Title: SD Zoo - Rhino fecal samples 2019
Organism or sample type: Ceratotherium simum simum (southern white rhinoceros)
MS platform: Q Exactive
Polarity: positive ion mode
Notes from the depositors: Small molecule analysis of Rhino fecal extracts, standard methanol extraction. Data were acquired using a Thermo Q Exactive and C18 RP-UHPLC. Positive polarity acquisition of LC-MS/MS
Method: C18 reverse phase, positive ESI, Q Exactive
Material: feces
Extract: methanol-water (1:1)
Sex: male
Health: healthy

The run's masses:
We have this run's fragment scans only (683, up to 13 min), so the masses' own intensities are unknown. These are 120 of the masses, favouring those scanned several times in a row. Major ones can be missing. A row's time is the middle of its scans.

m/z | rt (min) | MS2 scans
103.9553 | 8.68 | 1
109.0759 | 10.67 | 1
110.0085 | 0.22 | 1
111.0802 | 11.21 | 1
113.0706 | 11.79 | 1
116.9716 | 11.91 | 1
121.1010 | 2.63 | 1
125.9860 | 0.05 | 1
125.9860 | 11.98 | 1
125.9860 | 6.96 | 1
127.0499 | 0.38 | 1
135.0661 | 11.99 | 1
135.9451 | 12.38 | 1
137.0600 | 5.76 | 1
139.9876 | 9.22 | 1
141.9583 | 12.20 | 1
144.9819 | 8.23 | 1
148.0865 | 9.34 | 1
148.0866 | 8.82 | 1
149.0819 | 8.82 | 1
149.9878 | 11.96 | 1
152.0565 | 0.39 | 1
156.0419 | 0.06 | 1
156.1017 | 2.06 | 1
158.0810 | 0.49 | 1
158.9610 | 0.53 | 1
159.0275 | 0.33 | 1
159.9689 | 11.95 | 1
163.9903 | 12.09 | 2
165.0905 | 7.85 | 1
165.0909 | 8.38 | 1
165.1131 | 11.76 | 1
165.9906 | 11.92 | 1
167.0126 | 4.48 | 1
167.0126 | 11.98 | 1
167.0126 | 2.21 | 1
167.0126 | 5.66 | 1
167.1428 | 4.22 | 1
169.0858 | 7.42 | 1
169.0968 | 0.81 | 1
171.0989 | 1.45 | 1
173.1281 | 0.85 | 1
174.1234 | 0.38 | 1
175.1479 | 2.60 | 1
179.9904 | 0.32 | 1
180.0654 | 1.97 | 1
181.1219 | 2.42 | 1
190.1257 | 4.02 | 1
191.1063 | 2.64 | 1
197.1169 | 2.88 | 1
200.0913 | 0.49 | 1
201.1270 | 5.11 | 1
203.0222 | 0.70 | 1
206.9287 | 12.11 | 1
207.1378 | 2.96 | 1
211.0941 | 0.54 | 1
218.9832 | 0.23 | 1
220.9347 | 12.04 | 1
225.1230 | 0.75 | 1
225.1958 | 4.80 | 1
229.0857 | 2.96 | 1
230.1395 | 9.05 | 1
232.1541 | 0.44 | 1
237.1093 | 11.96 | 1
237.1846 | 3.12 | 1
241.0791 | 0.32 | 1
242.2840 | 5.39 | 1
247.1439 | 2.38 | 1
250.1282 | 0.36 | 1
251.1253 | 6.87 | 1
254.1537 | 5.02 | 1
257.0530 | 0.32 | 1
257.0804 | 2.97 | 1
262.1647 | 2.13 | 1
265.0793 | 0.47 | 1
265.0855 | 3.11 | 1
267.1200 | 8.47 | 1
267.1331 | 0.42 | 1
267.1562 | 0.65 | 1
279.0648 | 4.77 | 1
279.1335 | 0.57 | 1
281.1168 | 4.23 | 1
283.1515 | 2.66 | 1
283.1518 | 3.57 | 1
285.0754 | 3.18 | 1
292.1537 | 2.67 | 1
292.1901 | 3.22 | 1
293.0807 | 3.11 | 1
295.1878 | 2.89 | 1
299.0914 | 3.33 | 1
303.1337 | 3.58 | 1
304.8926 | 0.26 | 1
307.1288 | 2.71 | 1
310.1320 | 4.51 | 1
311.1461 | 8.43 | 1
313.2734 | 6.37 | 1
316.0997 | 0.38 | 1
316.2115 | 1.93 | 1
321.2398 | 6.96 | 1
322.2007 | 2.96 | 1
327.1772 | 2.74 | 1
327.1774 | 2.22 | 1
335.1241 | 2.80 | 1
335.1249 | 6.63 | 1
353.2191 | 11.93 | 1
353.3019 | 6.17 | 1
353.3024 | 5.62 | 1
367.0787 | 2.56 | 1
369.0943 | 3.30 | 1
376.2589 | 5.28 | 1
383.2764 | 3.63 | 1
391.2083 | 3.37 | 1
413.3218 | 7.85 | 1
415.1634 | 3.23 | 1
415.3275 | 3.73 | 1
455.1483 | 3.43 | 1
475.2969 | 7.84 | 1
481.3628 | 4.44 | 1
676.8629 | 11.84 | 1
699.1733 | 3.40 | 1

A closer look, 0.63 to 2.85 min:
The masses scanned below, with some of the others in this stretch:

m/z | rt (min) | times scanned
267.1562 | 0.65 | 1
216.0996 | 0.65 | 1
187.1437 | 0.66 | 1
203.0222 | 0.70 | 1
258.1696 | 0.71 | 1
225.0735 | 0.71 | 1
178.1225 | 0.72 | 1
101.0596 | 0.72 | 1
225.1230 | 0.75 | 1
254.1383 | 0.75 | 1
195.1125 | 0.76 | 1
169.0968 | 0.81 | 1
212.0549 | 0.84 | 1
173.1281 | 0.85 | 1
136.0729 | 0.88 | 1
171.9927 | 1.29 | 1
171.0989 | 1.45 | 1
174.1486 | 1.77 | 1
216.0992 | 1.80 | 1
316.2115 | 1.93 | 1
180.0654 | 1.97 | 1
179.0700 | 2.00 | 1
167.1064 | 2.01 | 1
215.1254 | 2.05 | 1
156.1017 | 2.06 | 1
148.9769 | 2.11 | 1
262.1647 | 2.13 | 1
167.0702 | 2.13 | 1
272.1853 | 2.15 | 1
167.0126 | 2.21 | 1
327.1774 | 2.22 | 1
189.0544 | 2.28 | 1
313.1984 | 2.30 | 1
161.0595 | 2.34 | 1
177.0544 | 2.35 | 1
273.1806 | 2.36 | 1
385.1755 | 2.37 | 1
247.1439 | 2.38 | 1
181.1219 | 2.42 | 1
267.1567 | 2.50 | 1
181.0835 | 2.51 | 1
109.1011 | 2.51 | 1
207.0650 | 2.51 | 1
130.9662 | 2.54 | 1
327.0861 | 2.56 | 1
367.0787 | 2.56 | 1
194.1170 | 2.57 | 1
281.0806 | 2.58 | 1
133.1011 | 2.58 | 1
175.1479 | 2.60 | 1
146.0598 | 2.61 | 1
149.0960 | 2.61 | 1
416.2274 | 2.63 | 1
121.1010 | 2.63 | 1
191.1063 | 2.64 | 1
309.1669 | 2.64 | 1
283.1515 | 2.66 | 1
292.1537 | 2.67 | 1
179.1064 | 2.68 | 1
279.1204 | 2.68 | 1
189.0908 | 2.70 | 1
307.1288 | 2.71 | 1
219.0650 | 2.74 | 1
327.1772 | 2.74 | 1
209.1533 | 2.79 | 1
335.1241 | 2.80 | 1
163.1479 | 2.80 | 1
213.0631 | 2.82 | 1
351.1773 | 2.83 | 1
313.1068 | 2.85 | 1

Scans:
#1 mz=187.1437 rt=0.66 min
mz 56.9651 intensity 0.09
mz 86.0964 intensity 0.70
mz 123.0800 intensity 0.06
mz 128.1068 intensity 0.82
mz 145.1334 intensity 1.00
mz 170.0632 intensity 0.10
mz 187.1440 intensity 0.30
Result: [M+H]+ of C9H18N2O2: N-(5-acetamidopentyl)acetamide, CC(=O)NCCCCCNC(C)=O. Likely class: Carboxylic acids and derivatives.
Fragment ions: 86.0964 C5H12N+; 123.0800 C8H11O+; 128.1068 C7H14NO+ (C2H5NO lost); 145.1334 C7H17N2O+ (C2H2O lost); 187.1440 precursor
Possible structures for C9H18N2O2 [M+H]+ (probability): N-(5-acetamidopentyl)acetamide, CC(=O)NCCCCCNC(C)=O 0.99; not listed 0.01

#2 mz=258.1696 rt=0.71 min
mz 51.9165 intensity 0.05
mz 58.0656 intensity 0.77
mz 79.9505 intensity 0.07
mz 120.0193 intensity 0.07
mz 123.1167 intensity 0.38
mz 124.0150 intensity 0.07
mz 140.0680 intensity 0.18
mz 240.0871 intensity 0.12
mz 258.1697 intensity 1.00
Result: C13H24NO4+; most likely C13H23NO4 as [M+H]+. No structure assigned.
Fragment ions: 58.0656 C3H8N+; 123.1167 C9H15+; 258.1697 precursor
Possible structures for C13H23NO4 [M+H]+ (probability): 4-oxo-4-(2,2,6,6-tetramethylpiperidin-4-yl)oxybutanoic acid, CC1(C)CC(OC(=O)CCC(=O)O)CC(C)(C)N1 0.45; COC(=O)CC(=O)OC1CC(C)(C)NC(C)(C)C1 0.08; not listed 0.47

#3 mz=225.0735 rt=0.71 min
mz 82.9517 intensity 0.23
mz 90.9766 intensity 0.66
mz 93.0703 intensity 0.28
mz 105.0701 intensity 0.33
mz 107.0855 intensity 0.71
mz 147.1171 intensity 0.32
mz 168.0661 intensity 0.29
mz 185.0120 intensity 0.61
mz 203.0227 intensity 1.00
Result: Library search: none. No confident formula. Small ions: 93.0703 C7H9+.

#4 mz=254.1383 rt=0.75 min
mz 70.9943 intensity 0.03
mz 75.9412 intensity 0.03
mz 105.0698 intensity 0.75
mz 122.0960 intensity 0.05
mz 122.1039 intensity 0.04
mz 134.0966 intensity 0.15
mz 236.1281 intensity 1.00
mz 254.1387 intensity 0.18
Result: C13H20NO4+; most likely C13H19NO4 as [M+H]+. No structure assigned.
Fragment ions: 105.0698 C8H9+; 122.0960 C8H12N+; 134.0966 C9H12N+; 236.1281 C13H18NO3+ (H2O lost); 254.1387 precursor

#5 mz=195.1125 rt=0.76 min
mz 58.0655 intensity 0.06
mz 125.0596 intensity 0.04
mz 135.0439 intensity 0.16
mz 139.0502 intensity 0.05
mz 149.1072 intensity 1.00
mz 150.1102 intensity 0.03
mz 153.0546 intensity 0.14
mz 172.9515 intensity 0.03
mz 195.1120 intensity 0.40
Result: C10H15N2O2+; most likely C10H14N2O2 as [M+H]+. No structure assigned.
Fragment ions: 58.0655 C3H8N+; 125.0596 C7H9O2+ (C3H6N2 lost); 135.0439 C8H7O2+ (C2H8N2 lost); 139.0502 C6H7N2O2+ (C4H8 lost); 149.1072 C9H13N2+ (CH2O2 lost); 195.1120 precursor

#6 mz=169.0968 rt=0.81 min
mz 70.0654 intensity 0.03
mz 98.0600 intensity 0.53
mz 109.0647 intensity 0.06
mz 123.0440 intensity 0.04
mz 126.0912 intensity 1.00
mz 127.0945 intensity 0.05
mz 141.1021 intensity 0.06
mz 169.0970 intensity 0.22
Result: Composition C8H13N2O2+; not identified further.
Fragment ions: 98.0600 C5H8NO+ (C3H5NO lost); 109.0647 C7H9O+ (CH4N2O lost); 126.0912 C7H12NO+ (HNCO lost); 141.1021 C7H13N2O+ (CO lost); 169.0970 precursor

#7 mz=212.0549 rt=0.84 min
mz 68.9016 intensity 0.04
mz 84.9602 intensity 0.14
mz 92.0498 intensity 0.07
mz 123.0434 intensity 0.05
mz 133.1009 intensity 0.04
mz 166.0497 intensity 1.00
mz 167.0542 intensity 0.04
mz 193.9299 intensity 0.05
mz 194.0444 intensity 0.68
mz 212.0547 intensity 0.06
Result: C9H10NO5+; most likely C9H9NO5 as [M+H]+. No structure assigned.
Fragment ions: 92.0498 C6H6N+; 123.0434 C7H7O2+ (C2H3NO3 lost); 166.0497 C8H8NO3+ (CH2O2 lost); 194.0444 C9H8NO4+ (H2O lost); 212.0547 precursor
Possible structures for C9H9NO5 [M+H]+ (probability): DIMBOA, COc1ccc2c(c1)OC(O)C(=O)N2O 0.22; Betalamic acid, O=CC=C1C=C(C(=O)O)NC(C(=O)O)C1 0.03; not listed 0.75

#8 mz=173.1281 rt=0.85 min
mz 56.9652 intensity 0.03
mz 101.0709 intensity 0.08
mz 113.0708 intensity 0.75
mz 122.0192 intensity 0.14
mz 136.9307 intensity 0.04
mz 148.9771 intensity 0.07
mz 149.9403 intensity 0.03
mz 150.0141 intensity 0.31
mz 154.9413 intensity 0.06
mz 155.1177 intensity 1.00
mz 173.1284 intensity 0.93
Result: C8H17N2O2+; most likely C8H16N2O2 as [M+H]+. No structure assigned.
Fragment ions: 101.0709 C4H9N2O+ (C4H8O lost); 113.0708 C5H9N2O+ (C3H8O lost); 155.1177 C8H15N2O+ (H2O lost); 173.1284 precursor
Possible structures for C8H16N2O2 [M+H]+ (probability): 1-(3-hydroxybutyl)-1,3-diazinan-2-one, CC(O)CCN1CCCNC1=O 0.21; not listed 0.79

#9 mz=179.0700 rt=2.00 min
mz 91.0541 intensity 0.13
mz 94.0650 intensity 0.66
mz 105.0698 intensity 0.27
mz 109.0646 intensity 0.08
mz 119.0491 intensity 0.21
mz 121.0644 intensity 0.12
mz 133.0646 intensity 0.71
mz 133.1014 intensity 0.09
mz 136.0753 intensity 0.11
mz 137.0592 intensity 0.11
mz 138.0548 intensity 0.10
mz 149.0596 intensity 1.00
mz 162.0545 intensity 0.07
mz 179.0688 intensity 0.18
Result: C10H11O3+; most likely C10H10O3 as [M+H]+. No structure assigned.
Fragment ions: 91.0541 C7H7+ (C3H4O3 lost); 105.0698 C8H9+ (C2H2O3 lost); 109.0646 C7H9O+ (C3H2O2 lost); 119.0491 C8H7O+ (C2H4O2 lost); 121.0644 C8H9O+ (C2H2O2 lost); 133.0646 C9H9O+ (CH2O2 lost); 137.0592 C8H9O2+ (C2H2O lost); 149.0596 C9H9O2+ (CH2O lost); 179.0688 precursor
Possible structures for C10H10O3 [M+H]+ (probability): 2-Oxo-4-phenylbutyric acid, O=C(O)C(=O)CCc1ccccc1 0.26; not listed 0.74

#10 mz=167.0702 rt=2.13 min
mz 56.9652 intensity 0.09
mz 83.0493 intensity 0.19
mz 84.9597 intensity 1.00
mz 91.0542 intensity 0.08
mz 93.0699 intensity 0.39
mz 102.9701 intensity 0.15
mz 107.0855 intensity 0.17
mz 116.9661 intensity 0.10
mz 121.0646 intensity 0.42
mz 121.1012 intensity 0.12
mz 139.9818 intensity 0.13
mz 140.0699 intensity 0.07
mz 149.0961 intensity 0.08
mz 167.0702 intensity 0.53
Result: Composition C9H11O3+; not identified further.

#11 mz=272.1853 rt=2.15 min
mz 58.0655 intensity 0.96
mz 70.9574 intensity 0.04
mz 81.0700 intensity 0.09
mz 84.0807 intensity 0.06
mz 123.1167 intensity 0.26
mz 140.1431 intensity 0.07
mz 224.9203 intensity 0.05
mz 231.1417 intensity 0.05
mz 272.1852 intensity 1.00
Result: C14H26NO4+; most likely C14H25NO4 as [M+H]+. No structure assigned. Likely class: Fatty Acyls.
Fragment ions: 58.0655 C3H8N+; 81.0700 C6H9+; 84.0807 C5H10N+; 123.1167 C9H15+; 140.1431 C9H18N+; 272.1852 precursor
Possible structures for C14H25NO4 [M+H]+ (probability): COC(=O)CCC(=O)OC1CC(C)(C)NC(C)(C)C1 0.25; CC1(C)CC(OC(=O)CCCC(=O)O)CC(C)(C)N1 0.23; CC(CC(=O)OC1CC(C)(C)NC(C)(C)C1)C(=O)O 0.04; not listed 0.48

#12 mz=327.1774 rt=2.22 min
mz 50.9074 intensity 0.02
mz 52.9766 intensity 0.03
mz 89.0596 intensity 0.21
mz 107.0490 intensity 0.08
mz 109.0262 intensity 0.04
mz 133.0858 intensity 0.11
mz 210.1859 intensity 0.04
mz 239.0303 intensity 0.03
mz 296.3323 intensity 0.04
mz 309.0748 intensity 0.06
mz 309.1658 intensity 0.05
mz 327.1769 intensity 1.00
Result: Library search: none. Formula candidates: C15H28NaO6+ 0.39. Small ions: 133.0858 C6H13O3+, 107.0490 C7H7O+, 89.0596 C4H9O2+. Often a marker: 133.0858 (polyethylene glycol unit), 89.0596 (polyethylene glycol unit); isomers are possible.

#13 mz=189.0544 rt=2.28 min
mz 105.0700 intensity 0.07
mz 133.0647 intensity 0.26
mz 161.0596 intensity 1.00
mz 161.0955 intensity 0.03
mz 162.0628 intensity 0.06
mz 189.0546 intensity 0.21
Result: Composition C11H9O3+; not identified further.
Fragment ions: 105.0700 C8H9+ (C3O3 lost); 133.0647 C9H9O+ (C2O2 lost); 161.0596 C10H9O2+ (CO lost); 189.0546 precursor

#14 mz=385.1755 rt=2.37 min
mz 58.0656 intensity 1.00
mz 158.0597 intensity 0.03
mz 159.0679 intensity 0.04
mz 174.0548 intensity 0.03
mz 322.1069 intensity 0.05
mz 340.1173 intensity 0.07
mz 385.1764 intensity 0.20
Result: Tentative composition C21H25N2O5+.
Fragment ions: 58.0656 C3H8N+; 322.1069 C19H16NO4+; 340.1173 C19H18NO5+ (C2H7N lost); 385.1764 precursor

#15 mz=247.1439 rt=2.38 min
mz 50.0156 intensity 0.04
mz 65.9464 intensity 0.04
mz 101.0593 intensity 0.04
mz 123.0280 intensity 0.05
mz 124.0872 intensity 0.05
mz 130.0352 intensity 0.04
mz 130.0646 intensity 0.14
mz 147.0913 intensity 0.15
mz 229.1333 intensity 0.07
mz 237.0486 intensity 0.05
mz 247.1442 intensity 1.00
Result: Composition C14H19N2O2+; not identified further.
Fragment ions: 50.0156 C4H2+•; 101.0593 C5H9O2+; 130.0646 C9H8N+; 147.0913 C9H11N2+; 229.1333 C14H17N2O+ (H2O lost); 247.1442 precursor

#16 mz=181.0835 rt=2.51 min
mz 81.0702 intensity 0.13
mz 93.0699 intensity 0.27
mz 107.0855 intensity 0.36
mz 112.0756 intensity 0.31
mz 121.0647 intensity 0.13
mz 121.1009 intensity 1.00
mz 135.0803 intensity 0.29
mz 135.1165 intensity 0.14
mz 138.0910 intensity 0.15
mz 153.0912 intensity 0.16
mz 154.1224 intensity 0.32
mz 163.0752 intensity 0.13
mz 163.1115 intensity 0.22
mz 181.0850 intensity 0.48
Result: Tentative composition C10H13O3+.
Fragment ions: 81.0702 C6H9+; 93.0699 C7H9+ (C3H4O3 lost); 107.0855 C8H11+ (C2H2O3 lost); 121.0647 C8H9O+ (C2H4O2 lost); 135.0803 C9H11O+ (CH2O2 lost); 153.0912 C9H13O2+ (CO lost); 163.0752 C10H11O2+ (H2O lost); 181.0850 precursor

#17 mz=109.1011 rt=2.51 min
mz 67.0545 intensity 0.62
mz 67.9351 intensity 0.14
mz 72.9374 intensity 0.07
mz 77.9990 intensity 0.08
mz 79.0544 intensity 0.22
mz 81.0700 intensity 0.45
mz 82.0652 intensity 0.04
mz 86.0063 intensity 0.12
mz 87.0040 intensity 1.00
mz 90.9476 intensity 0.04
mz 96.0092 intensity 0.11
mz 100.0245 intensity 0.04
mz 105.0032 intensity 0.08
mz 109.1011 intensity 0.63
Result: Composition C8H13+; not identified further.

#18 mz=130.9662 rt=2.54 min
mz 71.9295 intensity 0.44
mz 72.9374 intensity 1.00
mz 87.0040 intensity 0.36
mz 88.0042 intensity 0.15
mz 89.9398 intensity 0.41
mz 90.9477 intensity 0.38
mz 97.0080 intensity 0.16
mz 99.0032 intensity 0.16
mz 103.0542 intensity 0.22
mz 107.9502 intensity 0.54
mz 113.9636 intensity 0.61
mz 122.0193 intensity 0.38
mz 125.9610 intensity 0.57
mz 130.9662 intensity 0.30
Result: Probably not a sample metabolite as such: iron adduct ion, FeC2H5NO2+.

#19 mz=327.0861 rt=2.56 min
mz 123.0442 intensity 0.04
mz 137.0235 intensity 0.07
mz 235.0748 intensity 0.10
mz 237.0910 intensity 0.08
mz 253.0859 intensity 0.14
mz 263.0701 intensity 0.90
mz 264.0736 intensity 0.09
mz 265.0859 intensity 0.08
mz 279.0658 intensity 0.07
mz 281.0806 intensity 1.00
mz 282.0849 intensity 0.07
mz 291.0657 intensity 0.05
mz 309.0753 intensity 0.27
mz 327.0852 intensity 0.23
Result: C18H15O6+; most likely C18H14O6 as [M+H]+. No structure assigned.
Fragment ions: 123.0442 C7H7O2+; 137.0235 C7H5O3+; 235.0748 C16H11O2+ (C2H4O4 lost); 237.0910 C16H13O2+ (C2H2O4 lost); 253.0859 C16H13O3+ (C2H2O3 lost); 263.0701 C17H11O3+ (CH2O2 + H2O lost); 265.0859 C17H13O3+ (CH2O3 lost); 279.0658 C17H11O4+ (CH4O2 lost); 281.0806 C17H13O4+ (CH2O2 lost); 291.0657 C18H11O4+ (2 H2O lost); 309.0753 C18H13O5+ (H2O lost); 327.0852 precursor

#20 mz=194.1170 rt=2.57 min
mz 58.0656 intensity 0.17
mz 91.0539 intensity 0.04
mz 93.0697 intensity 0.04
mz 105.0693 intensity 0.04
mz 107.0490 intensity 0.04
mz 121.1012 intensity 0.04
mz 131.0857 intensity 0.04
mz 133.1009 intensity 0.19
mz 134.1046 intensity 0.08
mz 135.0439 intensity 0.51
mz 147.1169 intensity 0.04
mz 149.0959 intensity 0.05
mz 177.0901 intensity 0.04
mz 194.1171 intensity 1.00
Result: Composition C11H16NO2+; not identified further. A better scan would help confirm this.
Fragment ions: 58.0656 C3H8N+; 91.0539 C7H7+; 93.0697 C7H9+; 105.0693 C8H9+ (C3H7NO2 lost); 107.0490 C7H7O+ (C4H9NO lost); 121.1012 C9H13+ (C2H3NO2 lost); 131.0857 C10H11+ (CH5NO2 lost); 133.1009 C10H13+ (CH3NO2 lost); 135.0439 C8H7O2+ (C3H9N lost); 149.0959 C10H13O+ (CH3NO lost); 177.0901 C11H13O2+ (NH3 lost); 194.1171 precursor

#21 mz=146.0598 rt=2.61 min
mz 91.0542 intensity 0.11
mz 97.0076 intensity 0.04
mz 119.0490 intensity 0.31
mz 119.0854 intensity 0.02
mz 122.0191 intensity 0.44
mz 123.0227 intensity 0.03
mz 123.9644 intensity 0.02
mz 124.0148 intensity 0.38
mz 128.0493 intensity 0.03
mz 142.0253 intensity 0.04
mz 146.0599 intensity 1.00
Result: Composition C9H8NO+; not identified further.

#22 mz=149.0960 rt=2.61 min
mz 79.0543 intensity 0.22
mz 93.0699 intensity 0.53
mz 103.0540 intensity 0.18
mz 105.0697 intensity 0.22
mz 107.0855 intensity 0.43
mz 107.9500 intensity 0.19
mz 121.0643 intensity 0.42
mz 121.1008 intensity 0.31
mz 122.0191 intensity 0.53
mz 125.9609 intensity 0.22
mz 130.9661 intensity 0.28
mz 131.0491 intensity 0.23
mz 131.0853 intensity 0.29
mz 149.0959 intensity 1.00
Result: Composition C10H13O+; not identified further.
Fragment ions: 79.0543 C6H7+ (C4H6O lost); 93.0699 C7H9+ (C3H4O lost); 103.0540 C8H7+ (C2H6O lost); 105.0697 C8H9+ (C2H4O lost); 107.0855 C8H11+ (C2H2O lost); 121.0643 C8H9O+ (C2H4 lost); 121.1008 C9H13+ (CO lost); 131.0853 C10H11+ (H2O lost); 149.0959 precursor

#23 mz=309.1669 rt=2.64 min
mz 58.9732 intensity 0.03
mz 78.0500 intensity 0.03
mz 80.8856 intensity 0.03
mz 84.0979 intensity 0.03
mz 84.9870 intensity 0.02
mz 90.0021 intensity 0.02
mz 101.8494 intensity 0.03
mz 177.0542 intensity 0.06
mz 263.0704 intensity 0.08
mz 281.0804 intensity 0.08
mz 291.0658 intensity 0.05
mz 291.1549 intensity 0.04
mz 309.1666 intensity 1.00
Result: Composition C15H26NaO5+; not identified further. Another ion of the same compound would help confirm this.

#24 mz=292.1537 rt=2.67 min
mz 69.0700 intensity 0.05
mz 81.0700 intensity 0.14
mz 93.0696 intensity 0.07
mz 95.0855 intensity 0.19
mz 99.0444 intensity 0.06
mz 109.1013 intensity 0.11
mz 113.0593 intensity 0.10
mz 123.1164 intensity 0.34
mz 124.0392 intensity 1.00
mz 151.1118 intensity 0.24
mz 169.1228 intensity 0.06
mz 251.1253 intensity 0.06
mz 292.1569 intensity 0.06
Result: Composition C16H22NO4+; not identified further.
Fragment ions: 69.0700 C5H9+; 81.0700 C6H9+; 93.0696 C7H9+; 95.0855 C7H11+; 99.0444 C5H7O2+; 109.1013 C8H13+; 113.0593 C6H9O2+; 123.1164 C9H15+; 124.0392 C6H6NO2+; 151.1118 C10H15O+; 169.1228 C10H17O2+; 292.1569 precursor

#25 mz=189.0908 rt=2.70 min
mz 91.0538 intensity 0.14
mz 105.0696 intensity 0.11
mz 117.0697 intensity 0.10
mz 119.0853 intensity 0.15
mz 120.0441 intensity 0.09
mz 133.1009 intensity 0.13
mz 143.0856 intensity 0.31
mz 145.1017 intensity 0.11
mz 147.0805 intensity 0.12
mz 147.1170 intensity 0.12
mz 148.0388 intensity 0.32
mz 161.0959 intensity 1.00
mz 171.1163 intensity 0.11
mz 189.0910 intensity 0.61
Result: Composition C12H13O2+; not identified further.
Fragment ions: 91.0538 C7H7+ (C5H6O2 lost); 105.0696 C8H9+ (C4H4O2 lost); 117.0697 C9H9+ (C3H4O2 lost); 119.0853 C9H11+ (C3H2O2 lost); 133.1009 C10H13+ (C2O2 lost); 143.0856 C11H11+ (CH2O2 lost); 145.1017 C11H13+ (CO2 lost); 147.0805 C10H11O+ (C2H2O lost); 161.0959 C11H13O+ (CO lost); 189.0910 precursor

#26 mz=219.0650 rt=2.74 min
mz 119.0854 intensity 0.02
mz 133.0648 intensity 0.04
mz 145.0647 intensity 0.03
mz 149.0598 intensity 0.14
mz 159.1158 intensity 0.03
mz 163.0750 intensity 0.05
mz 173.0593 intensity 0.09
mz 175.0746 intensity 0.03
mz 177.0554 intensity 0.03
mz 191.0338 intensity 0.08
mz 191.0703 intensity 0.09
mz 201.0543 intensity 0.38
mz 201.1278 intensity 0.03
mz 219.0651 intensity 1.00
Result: C12H11O4+; most likely C12H10O4 as [M+H]+. No structure assigned.
Fragment ions: 119.0854 C9H11+ (C3O4 lost); 133.0648 C9H9O+ (C3H2O3 lost); 145.0647 C10H9O+ (C2H2O3 lost); 149.0598 C9H9O2+ (C3H2O2 lost); 163.0750 C10H11O2+ (C2O2 lost); 173.0593 C11H9O2+ (CH2O2 lost); 175.0746 C11H11O2+ (CO2 lost); 177.0554 C10H9O3+ (C2H2O lost); 191.0338 C10H7O4+ (C2H4 lost); 191.0703 C11H11O3+ (CO lost); 201.0543 C12H9O3+ (H2O lost); 219.0651 precursor

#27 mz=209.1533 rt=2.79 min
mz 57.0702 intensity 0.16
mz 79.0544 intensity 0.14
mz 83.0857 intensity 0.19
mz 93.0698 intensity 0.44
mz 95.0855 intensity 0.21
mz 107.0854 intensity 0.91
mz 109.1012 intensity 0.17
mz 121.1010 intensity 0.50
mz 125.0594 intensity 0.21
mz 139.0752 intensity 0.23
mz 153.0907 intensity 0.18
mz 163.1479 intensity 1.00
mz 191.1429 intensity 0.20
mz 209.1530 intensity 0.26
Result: Composition C13H21O2+; not identified further.
Fragment ions: 57.0702 C4H9+; 79.0544 C6H7+; 83.0857 C6H11+; 93.0698 C7H9+; 95.0855 C7H11+; 107.0854 C8H11+; 109.1012 C8H13+; 121.1010 C9H13+ (C4H8O2 lost); 125.0594 C7H9O2+ (C6H12 lost); 139.0752 C8H11O2+ (C5H10 lost); 153.0907 C9H13O2+ (C4H8 lost); 163.1479 C12H19+ (CH2O2 lost); 191.1429 C13H19O+ (H2O lost); 209.1530 precursor

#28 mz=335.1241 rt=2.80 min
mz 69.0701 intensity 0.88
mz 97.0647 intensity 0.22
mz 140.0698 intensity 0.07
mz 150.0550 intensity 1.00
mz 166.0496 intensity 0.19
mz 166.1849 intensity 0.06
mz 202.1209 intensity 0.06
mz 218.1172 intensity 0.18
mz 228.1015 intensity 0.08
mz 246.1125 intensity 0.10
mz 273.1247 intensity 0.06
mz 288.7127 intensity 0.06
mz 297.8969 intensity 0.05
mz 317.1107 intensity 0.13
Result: Composition C16H19N2O6+; not identified further.
Fragment ions: 69.0701 C5H9+; 97.0647 C6H9O+; 140.0698 C7H10NO2+; 150.0550 C8H8NO2+; 166.0496 C8H8NO3+; 218.1172 C13H16NO2+; 228.1015 C14H14NO2+; 246.1125 C14H16NO3+ (C2H3NO3 lost)

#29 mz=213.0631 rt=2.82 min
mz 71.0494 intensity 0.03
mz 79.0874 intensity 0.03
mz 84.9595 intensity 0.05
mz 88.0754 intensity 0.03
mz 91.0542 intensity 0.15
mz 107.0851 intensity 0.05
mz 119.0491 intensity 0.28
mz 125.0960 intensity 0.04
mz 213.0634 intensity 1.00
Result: C10H10N2NaO2+; most likely C10H10N2O2 as [M+Na]+. No structure assigned. Another ion of the same compound would help confirm this.
Fragment ions: 71.0494 C4H7O+; 91.0542 C7H7+; 119.0491 C8H7O+ (C2H3N2NaO lost); 213.0634 precursor

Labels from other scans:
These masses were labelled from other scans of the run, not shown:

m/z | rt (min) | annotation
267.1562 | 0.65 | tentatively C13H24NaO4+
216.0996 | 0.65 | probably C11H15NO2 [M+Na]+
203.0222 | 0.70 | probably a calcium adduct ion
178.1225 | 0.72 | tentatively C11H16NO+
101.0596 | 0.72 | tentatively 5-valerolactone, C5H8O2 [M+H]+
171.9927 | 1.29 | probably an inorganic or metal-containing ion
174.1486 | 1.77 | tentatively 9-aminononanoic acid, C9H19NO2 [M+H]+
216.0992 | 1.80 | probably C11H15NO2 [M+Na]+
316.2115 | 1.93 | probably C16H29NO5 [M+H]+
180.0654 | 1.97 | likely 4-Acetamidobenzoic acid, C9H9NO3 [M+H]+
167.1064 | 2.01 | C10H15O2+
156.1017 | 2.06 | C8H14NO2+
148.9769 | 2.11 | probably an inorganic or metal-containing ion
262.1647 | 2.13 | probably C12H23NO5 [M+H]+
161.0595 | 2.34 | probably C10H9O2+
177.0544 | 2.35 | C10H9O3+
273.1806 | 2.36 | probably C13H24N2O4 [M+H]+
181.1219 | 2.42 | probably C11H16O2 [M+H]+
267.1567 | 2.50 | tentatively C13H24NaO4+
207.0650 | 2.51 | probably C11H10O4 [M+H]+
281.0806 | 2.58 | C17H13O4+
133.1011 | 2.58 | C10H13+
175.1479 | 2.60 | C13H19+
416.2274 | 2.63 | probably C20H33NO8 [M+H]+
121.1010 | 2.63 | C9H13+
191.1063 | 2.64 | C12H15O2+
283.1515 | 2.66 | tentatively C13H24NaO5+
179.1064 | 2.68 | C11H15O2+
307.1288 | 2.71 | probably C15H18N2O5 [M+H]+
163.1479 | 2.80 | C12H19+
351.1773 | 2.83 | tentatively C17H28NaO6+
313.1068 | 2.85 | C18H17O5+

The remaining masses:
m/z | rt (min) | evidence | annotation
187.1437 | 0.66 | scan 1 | N-(5-acetamidopentyl)acetamide, C9H18N2O2 [M+H]+
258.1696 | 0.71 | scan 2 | probably C13H23NO4 [M+H]+
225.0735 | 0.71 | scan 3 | unlabelled
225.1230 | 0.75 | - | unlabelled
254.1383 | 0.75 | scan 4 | probably C13H19NO4 [M+H]+
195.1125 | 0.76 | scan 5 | probably C10H14N2O2 [M+H]+
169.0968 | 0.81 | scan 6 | C8H13N2O2+
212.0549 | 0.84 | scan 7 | probably C9H9NO5 [M+H]+
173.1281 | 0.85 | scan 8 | probably C8H16N2O2 [M+H]+
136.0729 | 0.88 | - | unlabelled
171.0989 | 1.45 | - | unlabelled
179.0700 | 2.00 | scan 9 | probably C10H10O3 [M+H]+
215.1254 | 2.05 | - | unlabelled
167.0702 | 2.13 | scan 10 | probably C9H11O3+
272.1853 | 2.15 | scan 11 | probably C14H25NO4 [M+H]+
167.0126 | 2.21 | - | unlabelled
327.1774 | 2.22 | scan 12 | unlabelled
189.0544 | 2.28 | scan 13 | C11H9O3+
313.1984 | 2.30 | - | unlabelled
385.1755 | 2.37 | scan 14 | tentatively C21H25N2O5+
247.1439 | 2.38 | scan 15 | C14H19N2O2+
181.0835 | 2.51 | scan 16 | tentatively C10H13O3+
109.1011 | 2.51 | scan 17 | probably C8H13+
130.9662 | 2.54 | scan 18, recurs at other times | probably an iron adduct ion (perhaps background, or a peak's tail)
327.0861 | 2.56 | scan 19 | probably C18H14O6 [M+H]+
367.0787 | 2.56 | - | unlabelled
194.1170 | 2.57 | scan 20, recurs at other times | probably C11H16NO2+ (perhaps background, or a peak's tail)
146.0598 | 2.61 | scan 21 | probably C9H8NO+
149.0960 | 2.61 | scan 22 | C10H13O+
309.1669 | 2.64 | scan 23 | probably C15H26NaO5+
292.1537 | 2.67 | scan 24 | C16H22NO4+
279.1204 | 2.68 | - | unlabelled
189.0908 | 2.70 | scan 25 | C12H13O2+
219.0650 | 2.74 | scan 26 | probably C12H10O4 [M+H]+
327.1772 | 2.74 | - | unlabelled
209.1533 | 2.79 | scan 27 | C13H21O2+
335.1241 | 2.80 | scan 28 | C16H19N2O6+
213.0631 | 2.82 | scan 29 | probably C10H10N2O2 [M+Na]+